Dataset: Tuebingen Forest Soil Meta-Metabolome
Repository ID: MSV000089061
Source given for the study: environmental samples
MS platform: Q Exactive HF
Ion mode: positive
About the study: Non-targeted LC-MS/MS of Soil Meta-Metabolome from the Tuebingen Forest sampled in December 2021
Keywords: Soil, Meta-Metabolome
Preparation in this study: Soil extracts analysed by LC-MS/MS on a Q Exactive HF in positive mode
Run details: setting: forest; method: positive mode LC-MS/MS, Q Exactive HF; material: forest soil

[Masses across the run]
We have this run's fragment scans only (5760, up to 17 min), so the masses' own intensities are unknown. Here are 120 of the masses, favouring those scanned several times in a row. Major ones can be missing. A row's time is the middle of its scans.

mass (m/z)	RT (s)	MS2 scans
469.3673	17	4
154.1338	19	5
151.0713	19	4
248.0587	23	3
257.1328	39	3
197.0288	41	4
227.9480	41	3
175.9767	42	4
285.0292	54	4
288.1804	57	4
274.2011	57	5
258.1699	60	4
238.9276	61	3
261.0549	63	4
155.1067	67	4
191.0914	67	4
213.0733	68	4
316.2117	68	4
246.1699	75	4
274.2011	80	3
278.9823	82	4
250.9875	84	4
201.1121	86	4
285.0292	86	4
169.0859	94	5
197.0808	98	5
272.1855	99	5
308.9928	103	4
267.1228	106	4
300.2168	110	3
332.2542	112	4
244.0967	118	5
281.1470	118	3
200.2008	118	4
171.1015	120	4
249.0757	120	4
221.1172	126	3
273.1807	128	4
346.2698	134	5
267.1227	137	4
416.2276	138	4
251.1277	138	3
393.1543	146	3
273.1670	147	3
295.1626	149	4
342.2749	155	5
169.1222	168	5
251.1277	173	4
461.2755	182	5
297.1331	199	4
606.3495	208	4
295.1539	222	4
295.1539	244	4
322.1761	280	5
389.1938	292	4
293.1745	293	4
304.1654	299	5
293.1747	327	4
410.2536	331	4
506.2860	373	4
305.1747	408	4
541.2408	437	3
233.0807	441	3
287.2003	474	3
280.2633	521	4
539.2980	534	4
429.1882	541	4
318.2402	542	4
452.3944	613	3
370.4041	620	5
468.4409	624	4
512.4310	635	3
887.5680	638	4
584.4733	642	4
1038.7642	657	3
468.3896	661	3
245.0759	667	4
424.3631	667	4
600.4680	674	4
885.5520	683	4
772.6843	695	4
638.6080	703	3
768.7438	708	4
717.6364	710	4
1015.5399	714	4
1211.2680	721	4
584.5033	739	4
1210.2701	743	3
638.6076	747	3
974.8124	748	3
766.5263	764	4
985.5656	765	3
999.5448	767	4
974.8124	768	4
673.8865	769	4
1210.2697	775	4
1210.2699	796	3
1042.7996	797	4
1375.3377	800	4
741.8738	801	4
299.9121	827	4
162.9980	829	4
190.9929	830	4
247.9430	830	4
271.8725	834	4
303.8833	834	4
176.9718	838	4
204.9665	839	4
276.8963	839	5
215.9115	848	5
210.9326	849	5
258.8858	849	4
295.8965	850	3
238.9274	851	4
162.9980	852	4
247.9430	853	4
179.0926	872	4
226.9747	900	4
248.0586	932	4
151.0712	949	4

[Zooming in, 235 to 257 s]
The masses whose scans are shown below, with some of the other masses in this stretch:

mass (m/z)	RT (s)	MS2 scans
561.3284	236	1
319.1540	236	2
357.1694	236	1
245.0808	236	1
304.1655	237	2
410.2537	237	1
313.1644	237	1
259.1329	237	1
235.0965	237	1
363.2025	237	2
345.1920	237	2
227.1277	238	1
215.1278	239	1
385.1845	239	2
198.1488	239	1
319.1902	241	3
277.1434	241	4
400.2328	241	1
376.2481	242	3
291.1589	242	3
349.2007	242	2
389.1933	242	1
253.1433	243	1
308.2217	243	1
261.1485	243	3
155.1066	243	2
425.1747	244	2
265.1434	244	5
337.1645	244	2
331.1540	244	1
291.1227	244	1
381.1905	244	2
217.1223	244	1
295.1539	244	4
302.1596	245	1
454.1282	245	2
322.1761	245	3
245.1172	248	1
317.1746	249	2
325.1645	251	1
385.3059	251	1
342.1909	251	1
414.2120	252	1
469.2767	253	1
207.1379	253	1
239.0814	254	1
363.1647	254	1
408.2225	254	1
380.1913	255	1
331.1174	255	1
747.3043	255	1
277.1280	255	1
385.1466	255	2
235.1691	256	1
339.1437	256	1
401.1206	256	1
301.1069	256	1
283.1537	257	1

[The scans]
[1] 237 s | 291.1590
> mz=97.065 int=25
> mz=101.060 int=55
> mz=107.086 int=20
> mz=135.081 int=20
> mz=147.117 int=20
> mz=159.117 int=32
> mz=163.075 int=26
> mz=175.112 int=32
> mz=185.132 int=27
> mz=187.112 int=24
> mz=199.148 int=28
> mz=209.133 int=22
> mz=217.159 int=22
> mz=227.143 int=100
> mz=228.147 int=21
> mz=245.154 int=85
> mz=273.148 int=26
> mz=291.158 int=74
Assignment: The ion is C17H23O4+.
Assigned peaks:
  291.158 C17H23O4+ (precursor)
  273.148 C17H21O3+ (loss of H2O)
  245.154 C16H21O2+ (loss of CH2O2)
  227.143 C16H19O+ (loss of CH2O2 + H2O)
  217.159 C15H21O+ (loss of C2H2O3)
  209.133 C16H17+
  199.148 C15H19+ (loss of C2H4O4)
  187.112 C13H15O+
  185.132 C14H17+
  175.112 C12H15O+
  163.075 C10H11O2+
  147.117 C11H15+
  107.086 C8H11+
  101.060 C5H9O2+
  97.065 C6H9O+

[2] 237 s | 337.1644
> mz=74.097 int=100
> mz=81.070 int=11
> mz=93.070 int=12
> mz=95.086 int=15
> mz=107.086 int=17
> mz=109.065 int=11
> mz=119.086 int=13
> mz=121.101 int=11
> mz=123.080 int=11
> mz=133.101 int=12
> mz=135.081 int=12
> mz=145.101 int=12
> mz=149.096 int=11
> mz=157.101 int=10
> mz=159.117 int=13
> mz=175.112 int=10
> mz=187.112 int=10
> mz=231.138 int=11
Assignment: C18H25O6+; most likely C18H24O6 as [M+H]+. No structure assigned.
Assigned peaks:
  231.138 C15H19O2+
  187.112 C13H15O+
  175.112 C12H15O+
  157.101 C12H13+
  119.086 C9H11+
  109.065 C7H9O+
  107.086 C8H11+
  95.086 C7H11+
  93.070 C7H9+
  81.070 C6H9+

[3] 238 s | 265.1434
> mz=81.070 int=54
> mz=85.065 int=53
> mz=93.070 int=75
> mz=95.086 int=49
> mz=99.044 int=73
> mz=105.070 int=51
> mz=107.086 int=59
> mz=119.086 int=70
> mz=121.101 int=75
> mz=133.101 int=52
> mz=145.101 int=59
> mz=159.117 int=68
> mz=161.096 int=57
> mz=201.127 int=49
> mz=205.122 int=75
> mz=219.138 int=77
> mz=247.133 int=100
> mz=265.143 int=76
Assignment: The ion is C15H21O4+.
Assigned peaks:
  265.143 C15H21O4+ (precursor)
  247.133 C15H19O3+ (loss of H2O)
  219.138 C14H19O2+ (loss of CH2O2)
  205.122 C13H17O2+ (loss of C2H4O2)
  201.127 C14H17O+ (loss of CH2O2 + H2O)
  161.096 C11H13O+
  119.086 C9H11+
  107.086 C8H11+
  105.070 C8H9+
  99.044 C5H7O2+
  95.086 C7H11+
  93.070 C7H9+
  85.065 C5H9O+
  81.070 C6H9+
Structure candidates for C15H22O5 [M+H-H2O]+, most likely first:
  artemisinin, CC1CCC2C(C)C(=O)OC3OC4(C)CCC1C32OO4: 0.16
  not listed: 0.84

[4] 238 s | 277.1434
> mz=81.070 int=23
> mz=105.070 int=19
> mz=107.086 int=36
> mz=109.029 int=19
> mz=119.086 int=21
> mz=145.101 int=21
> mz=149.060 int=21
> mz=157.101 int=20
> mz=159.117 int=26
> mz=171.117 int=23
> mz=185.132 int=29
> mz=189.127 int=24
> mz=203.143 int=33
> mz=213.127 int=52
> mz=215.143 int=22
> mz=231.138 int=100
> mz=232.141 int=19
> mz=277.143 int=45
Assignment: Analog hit: parthenolide | C=C1C(=O)OC2C1CCC(C)=CCCC1(C)OC21 | [M+H]+ | delta +27.9949 | +CO. 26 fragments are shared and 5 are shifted. Ion C16H21O4+, neutral C16H20O4. The formula is firmer than the structure.
Assigned peaks:
  277.143 C16H21O4+ (precursor)
  231.138 C15H19O2+ (loss of CH2O2)
  215.143 C15H19O+ (loss of CH2O3)
  213.127 C15H17O+ (loss of CH2O2 + H2O)
  203.143 C14H19O+ (loss of C2H2O3)
  189.127 C13H17O+ (loss of C3H4O3)
  185.132 C14H17+ (loss of C2H4O4)
  171.117 C13H15+
  157.101 C12H13+
  149.060 C9H9O2+
  119.086 C9H11+
  107.086 C8H11+
  105.070 C8H9+
  81.070 C6H9+

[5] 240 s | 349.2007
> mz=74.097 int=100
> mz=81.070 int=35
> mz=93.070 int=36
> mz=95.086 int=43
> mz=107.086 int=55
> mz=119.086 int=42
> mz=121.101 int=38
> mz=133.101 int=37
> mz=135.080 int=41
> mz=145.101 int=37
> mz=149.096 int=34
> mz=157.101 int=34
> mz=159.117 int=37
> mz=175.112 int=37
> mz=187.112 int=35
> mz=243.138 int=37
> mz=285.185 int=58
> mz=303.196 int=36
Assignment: C20H29O5+; most likely C20H28O5 as [M+H]+. No structure assigned.
Assigned peaks:
  303.196 C19H27O3+ (loss of CH2O2)
  285.185 C19H25O2+ (loss of CH2O2 + H2O)
  243.138 C16H19O2+
  187.112 C13H15O+
  175.112 C12H15O+
  157.101 C12H13+
  119.086 C9H11+
  107.086 C8H11+
  95.086 C7H11+
  93.070 C7H9+
  81.070 C6H9+

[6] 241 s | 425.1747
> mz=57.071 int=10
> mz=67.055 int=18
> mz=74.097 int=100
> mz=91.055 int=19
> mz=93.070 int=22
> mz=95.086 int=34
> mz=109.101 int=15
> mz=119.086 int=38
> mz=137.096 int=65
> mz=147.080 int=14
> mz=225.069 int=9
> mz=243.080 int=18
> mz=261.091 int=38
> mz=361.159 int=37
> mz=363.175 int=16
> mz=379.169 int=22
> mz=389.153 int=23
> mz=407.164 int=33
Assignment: Neutral losses: H2O to 407.164, CH2O2 + H2O to 361.159. Fragments with one fitting formula: 137.096 C9H13O+, 119.086 C9H11+, 109.101 C8H13+, 95.086 C7H11+, 93.070 C7H9+, 91.055 C7H7+, 74.097 C4H12N+, 67.055 C5H7+. Formula candidates: C20H29N2O6S+, score 0.16. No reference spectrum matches.

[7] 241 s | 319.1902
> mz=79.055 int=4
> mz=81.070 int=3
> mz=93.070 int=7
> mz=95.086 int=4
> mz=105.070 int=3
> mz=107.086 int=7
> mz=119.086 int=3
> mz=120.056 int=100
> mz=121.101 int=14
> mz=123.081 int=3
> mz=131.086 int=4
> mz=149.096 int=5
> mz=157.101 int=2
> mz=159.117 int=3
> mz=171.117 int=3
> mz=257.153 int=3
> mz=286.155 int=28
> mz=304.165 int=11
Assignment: C19H27O4+; most likely C19H26O4 as [M+H]+. No structure assigned.

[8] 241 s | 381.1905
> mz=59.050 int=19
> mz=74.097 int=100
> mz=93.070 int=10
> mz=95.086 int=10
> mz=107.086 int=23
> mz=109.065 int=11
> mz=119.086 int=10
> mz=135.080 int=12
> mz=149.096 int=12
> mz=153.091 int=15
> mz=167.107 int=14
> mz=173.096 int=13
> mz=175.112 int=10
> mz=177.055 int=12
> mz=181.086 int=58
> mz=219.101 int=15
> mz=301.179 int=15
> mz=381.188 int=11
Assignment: C20H29O7+; most likely C20H28O7 as [M+H]+. No structure assigned.
Assigned peaks:
  381.188 C20H29O7+ (precursor)
  219.101 C13H15O3+
  181.086 C10H13O3+
  177.055 C10H9O3+
  175.112 C12H15O+
  173.096 C12H13O+
  167.107 C10H15O2+
  153.091 C9H13O2+
  119.086 C9H11+
  109.065 C7H9O+
  107.086 C8H11+
  95.086 C7H11+
  93.070 C7H9+
  59.050 C3H7O+

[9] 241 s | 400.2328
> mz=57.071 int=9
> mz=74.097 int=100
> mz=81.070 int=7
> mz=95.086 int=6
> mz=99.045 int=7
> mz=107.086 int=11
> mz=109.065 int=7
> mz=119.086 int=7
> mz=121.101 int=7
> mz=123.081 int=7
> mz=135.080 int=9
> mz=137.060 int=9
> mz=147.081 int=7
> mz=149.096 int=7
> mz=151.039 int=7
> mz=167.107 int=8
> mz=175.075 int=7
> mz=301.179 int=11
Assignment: Best ion formula, uncertain: C20H34NO7+.
Assigned peaks:
  175.075 C11H11O2+
  167.107 C10H15O2+
  151.039 C8H7O3+
  137.060 C8H9O2+
  119.086 C9H11+
  109.065 C7H9O+
  107.086 C8H11+
  99.045 C5H7O2+
  95.086 C7H11+
  81.070 C6H9+
  57.071 C4H9+

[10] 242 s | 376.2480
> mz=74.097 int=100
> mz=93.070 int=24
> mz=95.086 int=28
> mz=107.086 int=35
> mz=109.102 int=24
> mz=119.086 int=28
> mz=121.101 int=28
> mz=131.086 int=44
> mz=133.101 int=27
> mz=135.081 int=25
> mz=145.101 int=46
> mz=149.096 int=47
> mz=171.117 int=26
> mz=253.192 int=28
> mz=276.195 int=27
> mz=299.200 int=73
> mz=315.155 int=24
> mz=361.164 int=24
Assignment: The ion is C22H34NO4+.
Assigned peaks:
  171.117 C13H15+
  119.086 C9H11+
  109.102 C8H13+
  107.086 C8H11+
  95.086 C7H11+
  93.070 C7H9+
  74.097 C4H12N+

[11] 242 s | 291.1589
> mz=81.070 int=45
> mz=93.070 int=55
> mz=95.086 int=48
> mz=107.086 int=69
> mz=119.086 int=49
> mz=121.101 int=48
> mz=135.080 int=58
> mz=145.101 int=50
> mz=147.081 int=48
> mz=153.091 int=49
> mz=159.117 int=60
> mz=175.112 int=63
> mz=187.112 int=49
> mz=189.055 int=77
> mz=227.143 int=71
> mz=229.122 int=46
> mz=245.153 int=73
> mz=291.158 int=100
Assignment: The ion is C17H23O4+.
Assigned peaks:
  291.158 C17H23O4+ (precursor)
  189.055 C11H9O3+
  187.112 C13H15O+
  175.112 C12H15O+
  153.091 C9H13O2+
  119.086 C9H11+
  107.086 C8H11+
  95.086 C7H11+
  93.070 C7H9+
  81.070 C6H9+

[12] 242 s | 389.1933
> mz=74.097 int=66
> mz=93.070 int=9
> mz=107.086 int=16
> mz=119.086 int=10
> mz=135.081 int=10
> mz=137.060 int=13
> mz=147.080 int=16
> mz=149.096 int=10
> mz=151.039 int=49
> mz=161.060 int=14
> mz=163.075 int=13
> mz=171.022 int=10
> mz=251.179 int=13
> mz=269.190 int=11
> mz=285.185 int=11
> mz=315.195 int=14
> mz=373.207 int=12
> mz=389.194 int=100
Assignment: C20H30NaO6+; most likely C20H30O6 as [M+Na]+. No structure assigned.
Assigned peaks:
  389.194 C20H30NaO6+ (precursor)
  315.195 C20H27O3+
  285.185 C19H25O2+
  269.190 C19H25O+
  251.179 C19H23+
  163.075 C10H11O2+
  161.060 C10H9O2+
  151.039 C8H7O3+
  137.060 C8H9O2+
  119.086 C9H11+
  107.086 C8H11+
  93.070 C7H9+

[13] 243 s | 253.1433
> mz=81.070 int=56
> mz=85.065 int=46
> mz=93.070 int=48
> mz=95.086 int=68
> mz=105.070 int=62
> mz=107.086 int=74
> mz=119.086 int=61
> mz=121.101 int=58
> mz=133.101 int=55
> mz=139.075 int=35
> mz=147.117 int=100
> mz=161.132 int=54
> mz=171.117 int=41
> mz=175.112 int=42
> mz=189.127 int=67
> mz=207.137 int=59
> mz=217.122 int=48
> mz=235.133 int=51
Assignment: The ion is C14H21O4+.
Assigned peaks:
  235.133 C14H19O3+ (loss of H2O)
  217.122 C14H17O2+ (loss of 2 H2O)
  207.137 C13H19O2+ (loss of CH2O2)
  189.127 C13H17O+ (loss of CH2O2 + H2O)
  175.112 C12H15O+ (loss of C2H6O3)
  171.117 C13H15+
  161.132 C12H17+ (loss of C2H4O4)
  147.117 C11H15+
  139.075 C8H11O2+
  119.086 C9H11+
  107.086 C8H11+
  105.070 C8H9+
  95.086 C7H11+
  93.070 C7H9+
  85.065 C5H9O+
  81.070 C6H9+
Structure candidates for C14H20O4 [M+H]+, most likely first:
  CC1CCC2CC(=O)OC3OC4(C)CCC1C23O4: 0.07
  CC1=COC2OC3(C)CCC4CCCC1C42OO3: 0.04
  not listed: 0.89

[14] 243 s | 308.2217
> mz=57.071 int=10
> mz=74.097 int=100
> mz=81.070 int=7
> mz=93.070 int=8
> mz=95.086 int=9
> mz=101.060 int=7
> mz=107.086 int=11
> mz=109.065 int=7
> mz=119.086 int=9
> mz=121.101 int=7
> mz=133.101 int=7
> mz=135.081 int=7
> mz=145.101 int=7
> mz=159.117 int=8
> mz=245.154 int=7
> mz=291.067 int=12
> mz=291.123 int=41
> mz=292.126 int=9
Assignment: The ion is C18H30NO3+.
Assigned peaks:
  245.154 C16H21O2+
  119.086 C9H11+
  109.065 C7H9O+
  107.086 C8H11+
  101.060 C5H9O2+
  95.086 C7H11+
  93.070 C7H9+
  81.070 C6H9+
  57.071 C4H9+

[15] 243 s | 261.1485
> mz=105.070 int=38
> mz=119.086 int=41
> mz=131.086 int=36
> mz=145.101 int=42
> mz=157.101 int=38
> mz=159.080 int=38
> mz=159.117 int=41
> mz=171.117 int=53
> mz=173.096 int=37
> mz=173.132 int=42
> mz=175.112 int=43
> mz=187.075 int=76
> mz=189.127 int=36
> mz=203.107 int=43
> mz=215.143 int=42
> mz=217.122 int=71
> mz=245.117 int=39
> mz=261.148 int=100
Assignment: The ion is C16H21O3+.
Assigned peaks:
  261.148 C16H21O3+ (precursor)
  245.117 C15H17O3+ (loss of CH4)
  217.122 C14H17O2+ (loss of C2H4O)
  215.143 C15H19O+ (loss of CH2O2)
  203.107 C13H15O2+ (loss of C3H6O)
  189.127 C13H17O+ (loss of C3H4O2)
  187.075 C12H11O2+ (loss of C4H10O)
  175.112 C12H15O+ (loss of C4H6O2)
  173.132 C13H17+ (loss of C3H4O3)
  173.096 C12H13O+ (loss of C4H8O2)
  171.117 C13H15+ (loss of C3H6O3)
  159.080 C11H11O+
  157.101 C12H13+
  119.086 C9H11+
  105.070 C8H9+

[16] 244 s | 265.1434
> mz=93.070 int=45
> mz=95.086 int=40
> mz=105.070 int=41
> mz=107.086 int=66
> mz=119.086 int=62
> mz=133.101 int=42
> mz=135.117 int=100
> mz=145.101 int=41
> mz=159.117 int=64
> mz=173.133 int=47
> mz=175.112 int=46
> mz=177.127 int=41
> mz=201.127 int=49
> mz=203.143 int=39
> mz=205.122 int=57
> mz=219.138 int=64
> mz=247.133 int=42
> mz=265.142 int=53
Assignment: C15H20O4, [M+H]+: Burrodin or an isomer (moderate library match). C=C1C(=O)OC2CC(C)C3C(O)CC(=O)C3(C)CC12 The isomer CC(C(=O)O)=C1CCC2(C)CCC(=O)C(C)C2C1=O fits about as well.
Assigned peaks:
  265.142 C15H21O4+ (precursor)
  247.133 C15H19O3+ (loss of H2O)
  219.138 C14H19O2+ (loss of CH2O2)
  205.122 C13H17O2+ (loss of C2H4O2)
  201.127 C14H17O+ (loss of CH2O2 + H2O)
  177.127 C12H17O+ (loss of C3H4O3)
  175.112 C12H15O+ (loss of C3H6O3)
  173.133 C13H17+ (loss of C2H4O4)
  135.117 C10H15+
  119.086 C9H11+
  107.086 C8H11+
  105.070 C8H9+
  95.086 C7H11+
  93.070 C7H9+

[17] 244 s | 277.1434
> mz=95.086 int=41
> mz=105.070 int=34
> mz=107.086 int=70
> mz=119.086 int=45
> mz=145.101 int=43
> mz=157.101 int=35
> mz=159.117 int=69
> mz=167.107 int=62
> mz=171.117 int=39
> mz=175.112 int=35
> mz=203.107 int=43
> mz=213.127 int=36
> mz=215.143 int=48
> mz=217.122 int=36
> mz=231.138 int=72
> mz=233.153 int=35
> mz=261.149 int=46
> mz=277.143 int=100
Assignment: The ion is C16H21O4+.
Assigned peaks:
  277.143 C16H21O4+ (precursor)
  233.153 C15H21O2+ (loss of CO2)
  231.138 C15H19O2+ (loss of CH2O2)
  217.122 C14H17O2+ (loss of C2H4O2)
  215.143 C15H19O+ (loss of CH2O3)
  213.127 C15H17O+ (loss of CH2O2 + H2O)
  203.107 C13H15O2+ (loss of C3H6O2)
  175.112 C12H15O+
  171.117 C13H15+
  167.107 C10H15O2+
  157.101 C12H13+
  119.086 C9H11+
  107.086 C8H11+
  105.070 C8H9+
  95.086 C7H11+

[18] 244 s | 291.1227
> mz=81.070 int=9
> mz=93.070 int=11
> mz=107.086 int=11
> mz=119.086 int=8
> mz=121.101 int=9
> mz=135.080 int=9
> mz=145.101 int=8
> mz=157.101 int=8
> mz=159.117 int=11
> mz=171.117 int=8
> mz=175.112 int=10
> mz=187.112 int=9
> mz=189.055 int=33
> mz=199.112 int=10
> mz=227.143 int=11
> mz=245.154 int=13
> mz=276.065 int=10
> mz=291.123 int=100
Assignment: C16H19O5+; most likely C16H18O5 as [M+H]+. No structure assigned.
Assigned peaks:
  291.123 C16H19O5+ (precursor)
  199.112 C14H15O+ (loss of C2H4O4)
  189.055 C11H9O3+
  187.112 C13H15O+
  175.112 C12H15O+
  171.117 C13H15+
  157.101 C12H13+
  119.086 C9H11+
  107.086 C8H11+
  93.070 C7H9+
  81.070 C6H9+

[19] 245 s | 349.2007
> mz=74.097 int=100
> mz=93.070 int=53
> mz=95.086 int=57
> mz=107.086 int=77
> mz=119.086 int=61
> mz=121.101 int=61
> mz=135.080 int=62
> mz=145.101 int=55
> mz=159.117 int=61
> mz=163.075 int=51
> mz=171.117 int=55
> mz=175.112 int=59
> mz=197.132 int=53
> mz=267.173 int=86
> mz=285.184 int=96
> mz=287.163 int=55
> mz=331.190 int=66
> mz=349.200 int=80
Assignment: C20H29O5+; most likely C20H28O5 as [M+H]+. No structure assigned.
Assigned peaks:
  349.200 C20H29O5+ (precursor)
  331.190 C20H27O4+ (loss of H2O)
  197.132 C15H17+
  175.112 C12H15O+
  171.117 C13H15+
  163.075 C10H11O2+
  119.086 C9H11+
  107.086 C8H11+
  95.086 C7H11+
  93.070 C7H9+

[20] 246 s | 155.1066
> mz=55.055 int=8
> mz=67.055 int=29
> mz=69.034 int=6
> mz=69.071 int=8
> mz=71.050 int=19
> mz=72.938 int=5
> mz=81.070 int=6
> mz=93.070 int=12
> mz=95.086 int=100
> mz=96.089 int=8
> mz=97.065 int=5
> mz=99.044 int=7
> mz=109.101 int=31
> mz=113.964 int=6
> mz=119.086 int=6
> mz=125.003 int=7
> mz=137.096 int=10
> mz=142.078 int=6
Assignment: C9H15O2+; most likely C9H14O2 as [M+H]+. No structure assigned.
Assigned peaks:
  137.096 C9H13O+ (loss of H2O)
  119.086 C9H11+ (loss of 2 H2O)
  109.101 C8H13+ (loss of CH2O2)
  99.044 C5H7O2+ (loss of C4H8)
  97.065 C6H9O+ (loss of C3H6O)
  95.086 C7H11+ (loss of C2H4O2)
  93.070 C7H9+ (loss of C2H6O2)
  81.070 C6H9+ (loss of C3H6O2)
  71.050 C4H7O+ (loss of C5H8O)
  69.071 C5H9+ (loss of C4H6O2)
  69.034 C4H5O+ (loss of C5H10O)
  67.055 C5H7+ (loss of C4H8O2)
  55.055 C4H7+
Structure candidates for C9H14O2 [M+H]+, most likely first:
  5-pent-1-enyloxolan-2-one, CCCC=CC1CCC(=O)O1: 0.21
  not listed: 0.79

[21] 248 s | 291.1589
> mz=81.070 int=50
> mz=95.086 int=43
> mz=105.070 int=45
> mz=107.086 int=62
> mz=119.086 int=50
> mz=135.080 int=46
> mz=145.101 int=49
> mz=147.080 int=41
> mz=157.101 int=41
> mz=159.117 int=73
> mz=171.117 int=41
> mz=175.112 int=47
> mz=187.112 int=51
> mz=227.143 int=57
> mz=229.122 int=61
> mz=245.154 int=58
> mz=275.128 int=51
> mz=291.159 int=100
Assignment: The ion is C17H23O4+.
Assigned peaks:
  291.159 C17H23O4+ (precursor)
  275.128 C16H19O4+ (loss of CH4)
  245.154 C16H21O2+ (loss of CH2O2)
  229.122 C15H17O2+ (loss of C2H6O2)
  227.143 C16H19O+ (loss of CH2O2 + H2O)
  187.112 C13H15O+
  175.112 C12H15O+
  171.117 C13H15+
  157.101 C12H13+
  119.086 C9H11+
  107.086 C8H11+
  105.070 C8H9+
  95.086 C7H11+
  81.070 C6H9+

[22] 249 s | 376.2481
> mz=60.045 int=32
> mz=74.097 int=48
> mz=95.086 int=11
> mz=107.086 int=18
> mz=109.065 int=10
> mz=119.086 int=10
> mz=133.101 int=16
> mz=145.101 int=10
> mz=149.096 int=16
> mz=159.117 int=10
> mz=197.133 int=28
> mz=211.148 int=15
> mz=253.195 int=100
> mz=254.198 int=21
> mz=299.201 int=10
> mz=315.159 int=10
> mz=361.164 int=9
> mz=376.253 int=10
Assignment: The ion is C22H34NO4+.
Assigned peaks:
  376.253 C22H34NO4+ (precursor)
  299.201 C20H27O2+ (loss of C2H7NO2)
  253.195 C19H25+
  211.148 C16H19+
  197.133 C15H17+
  119.086 C9H11+
  109.065 C7H9O+
  107.086 C8H11+
  95.086 C7H11+

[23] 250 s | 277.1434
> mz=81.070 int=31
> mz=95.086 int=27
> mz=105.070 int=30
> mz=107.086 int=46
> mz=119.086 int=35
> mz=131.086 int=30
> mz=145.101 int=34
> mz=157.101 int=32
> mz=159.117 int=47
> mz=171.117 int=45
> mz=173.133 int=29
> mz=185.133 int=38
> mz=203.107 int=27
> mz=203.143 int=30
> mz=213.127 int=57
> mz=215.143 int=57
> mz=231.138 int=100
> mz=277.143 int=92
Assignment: Level 3: related to the [M+H]+ ion of parthenolide, C=C1C(=O)OC2C1CCC(C)=CCCC1(C)OC21, with +CO (+27.9949 Da). 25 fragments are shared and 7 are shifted. So [M+H]+ of C16H20O4. The formula is firmer than the structure.
Assigned peaks:
  277.143 C16H21O4+ (precursor)
  231.138 C15H19O2+ (loss of CH2O2)
  215.143 C15H19O+ (loss of CH2O3)
  213.127 C15H17O+ (loss of CH2O2 + H2O)
  203.143 C14H19O+ (loss of C2H2O3)
  203.107 C13H15O2+ (loss of C3H6O2)
  185.133 C14H17+ (loss of C2H4O4)
  171.117 C13H15+
  157.101 C12H13+
  119.086 C9H11+
  107.086 C8H11+
  105.070 C8H9+
  95.086 C7H11+
  81.070 C6H9+

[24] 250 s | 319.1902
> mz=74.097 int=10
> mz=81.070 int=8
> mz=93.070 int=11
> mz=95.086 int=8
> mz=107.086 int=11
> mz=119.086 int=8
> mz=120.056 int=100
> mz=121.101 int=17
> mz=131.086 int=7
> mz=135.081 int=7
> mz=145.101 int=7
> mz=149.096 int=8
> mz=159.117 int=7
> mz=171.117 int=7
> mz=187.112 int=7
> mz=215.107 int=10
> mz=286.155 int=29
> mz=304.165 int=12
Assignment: C19H27O4+; most likely C19H26O4 as [M+H]+. No structure assigned.

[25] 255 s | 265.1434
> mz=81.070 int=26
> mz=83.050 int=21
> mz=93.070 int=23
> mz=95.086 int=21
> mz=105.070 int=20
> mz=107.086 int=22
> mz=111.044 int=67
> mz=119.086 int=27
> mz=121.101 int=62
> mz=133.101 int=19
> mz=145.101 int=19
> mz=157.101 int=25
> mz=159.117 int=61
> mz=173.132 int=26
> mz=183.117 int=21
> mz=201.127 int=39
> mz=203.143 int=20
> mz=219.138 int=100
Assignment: C15H21O4+; most likely C15H20O4 as [M+H]+. No structure assigned.
Assigned peaks:
  219.138 C14H19O2+ (loss of CH2O2)
  203.143 C14H19O+ (loss of CH2O3)
  201.127 C14H17O+ (loss of CH2O2 + H2O)
  183.117 C14H15+
  173.132 C13H17+ (loss of C2H4O4)
  157.101 C12H13+
  119.086 C9H11+
  111.044 C6H7O2+
  107.086 C8H11+
  105.070 C8H9+
  95.086 C7H11+
  93.070 C7H9+
  83.050 C5H7O+
  81.070 C6H9+
Structure candidates for C15H20O4 [M+H]+, most likely first:
  Burrodin, C=C1C(=O)OC2CC(C)C3C(O)CC(=O)C3(C)CC12: 0.08
  C=C1C(=O)OCC1CC=C(C)CC1CC(C)C(=O)O1: 0.05
  not listed: 0.87

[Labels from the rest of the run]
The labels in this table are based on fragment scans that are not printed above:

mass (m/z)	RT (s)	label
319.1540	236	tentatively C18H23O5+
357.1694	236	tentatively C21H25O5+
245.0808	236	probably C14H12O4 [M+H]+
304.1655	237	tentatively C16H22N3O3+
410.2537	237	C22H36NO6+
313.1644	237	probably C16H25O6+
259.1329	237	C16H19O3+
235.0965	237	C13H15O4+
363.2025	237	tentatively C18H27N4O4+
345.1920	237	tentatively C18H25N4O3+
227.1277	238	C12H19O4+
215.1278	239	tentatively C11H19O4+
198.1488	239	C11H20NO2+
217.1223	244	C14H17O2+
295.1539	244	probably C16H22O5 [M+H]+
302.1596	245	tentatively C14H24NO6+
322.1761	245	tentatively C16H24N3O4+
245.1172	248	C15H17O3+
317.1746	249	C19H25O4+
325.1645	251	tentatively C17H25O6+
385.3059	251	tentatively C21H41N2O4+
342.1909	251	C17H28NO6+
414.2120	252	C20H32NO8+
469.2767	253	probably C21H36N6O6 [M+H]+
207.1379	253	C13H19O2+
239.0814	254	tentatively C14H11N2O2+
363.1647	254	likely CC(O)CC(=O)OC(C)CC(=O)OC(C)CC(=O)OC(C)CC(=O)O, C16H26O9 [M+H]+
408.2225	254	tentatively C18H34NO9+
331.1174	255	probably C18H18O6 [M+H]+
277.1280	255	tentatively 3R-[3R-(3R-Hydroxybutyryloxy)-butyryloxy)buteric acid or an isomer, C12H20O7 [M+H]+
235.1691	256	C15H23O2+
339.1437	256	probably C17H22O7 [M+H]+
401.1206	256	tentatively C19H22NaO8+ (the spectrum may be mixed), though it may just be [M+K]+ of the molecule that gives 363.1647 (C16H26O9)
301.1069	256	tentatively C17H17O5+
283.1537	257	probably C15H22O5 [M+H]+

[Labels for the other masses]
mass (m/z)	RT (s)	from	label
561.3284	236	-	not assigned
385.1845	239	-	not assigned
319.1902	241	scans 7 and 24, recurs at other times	probably C19H26O4 [M+H]+ (perhaps background, or a peak's tail)
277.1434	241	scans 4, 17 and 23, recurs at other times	probably C16H20O4 [M+H]+ (perhaps background, or a peak's tail)
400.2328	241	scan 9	tentatively C20H34NO7+
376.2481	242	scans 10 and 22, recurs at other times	C22H34NO4+ (perhaps background, or a peak's tail)
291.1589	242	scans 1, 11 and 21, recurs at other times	C17H23O4+ (perhaps background, or a peak's tail)
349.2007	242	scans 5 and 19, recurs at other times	probably C20H28O5 [M+H]+ (perhaps background, or a peak's tail)
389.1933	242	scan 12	probably C20H30O6 [M+Na]+
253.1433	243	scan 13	C14H21O4+
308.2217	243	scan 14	C18H30NO3+
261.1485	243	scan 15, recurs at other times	C16H21O3+ (perhaps background, or a peak's tail)
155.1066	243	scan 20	probably C9H14O2 [M+H]+
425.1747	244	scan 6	not assigned
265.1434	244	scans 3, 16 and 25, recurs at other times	tentatively Burrodin or an isomer, C15H20O4 [M+H]+ (perhaps background, or a peak's tail)
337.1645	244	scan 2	probably C18H24O6 [M+H]+
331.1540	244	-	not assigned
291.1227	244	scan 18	probably C16H18O5 [M+H]+
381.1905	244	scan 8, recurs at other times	probably C20H28O7 [M+H]+ (perhaps background, or a peak's tail)
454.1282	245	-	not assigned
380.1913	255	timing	probably [M+NH4]+ of the molecule that gives 363.1647 (C16H26O9)
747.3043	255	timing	probably [2M+Na]+ of the molecule that gives 363.1647 (C16H26O9)
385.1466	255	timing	probably [M+Na]+ of the molecule that gives 363.1647 (C16H26O9)

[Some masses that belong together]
- At 254 s, 4 masses probably come from one molecule, likely CC(O)CC(=O)OC(C)CC(=O)OC(C)CC(=O)OC(C)CC(=O)O (C16H26O9): 363.1647 [M+H]+, 385.1466 [M+Na]+, 380.1913 [M+NH4]+ and 747.3043 [2M+Na]+.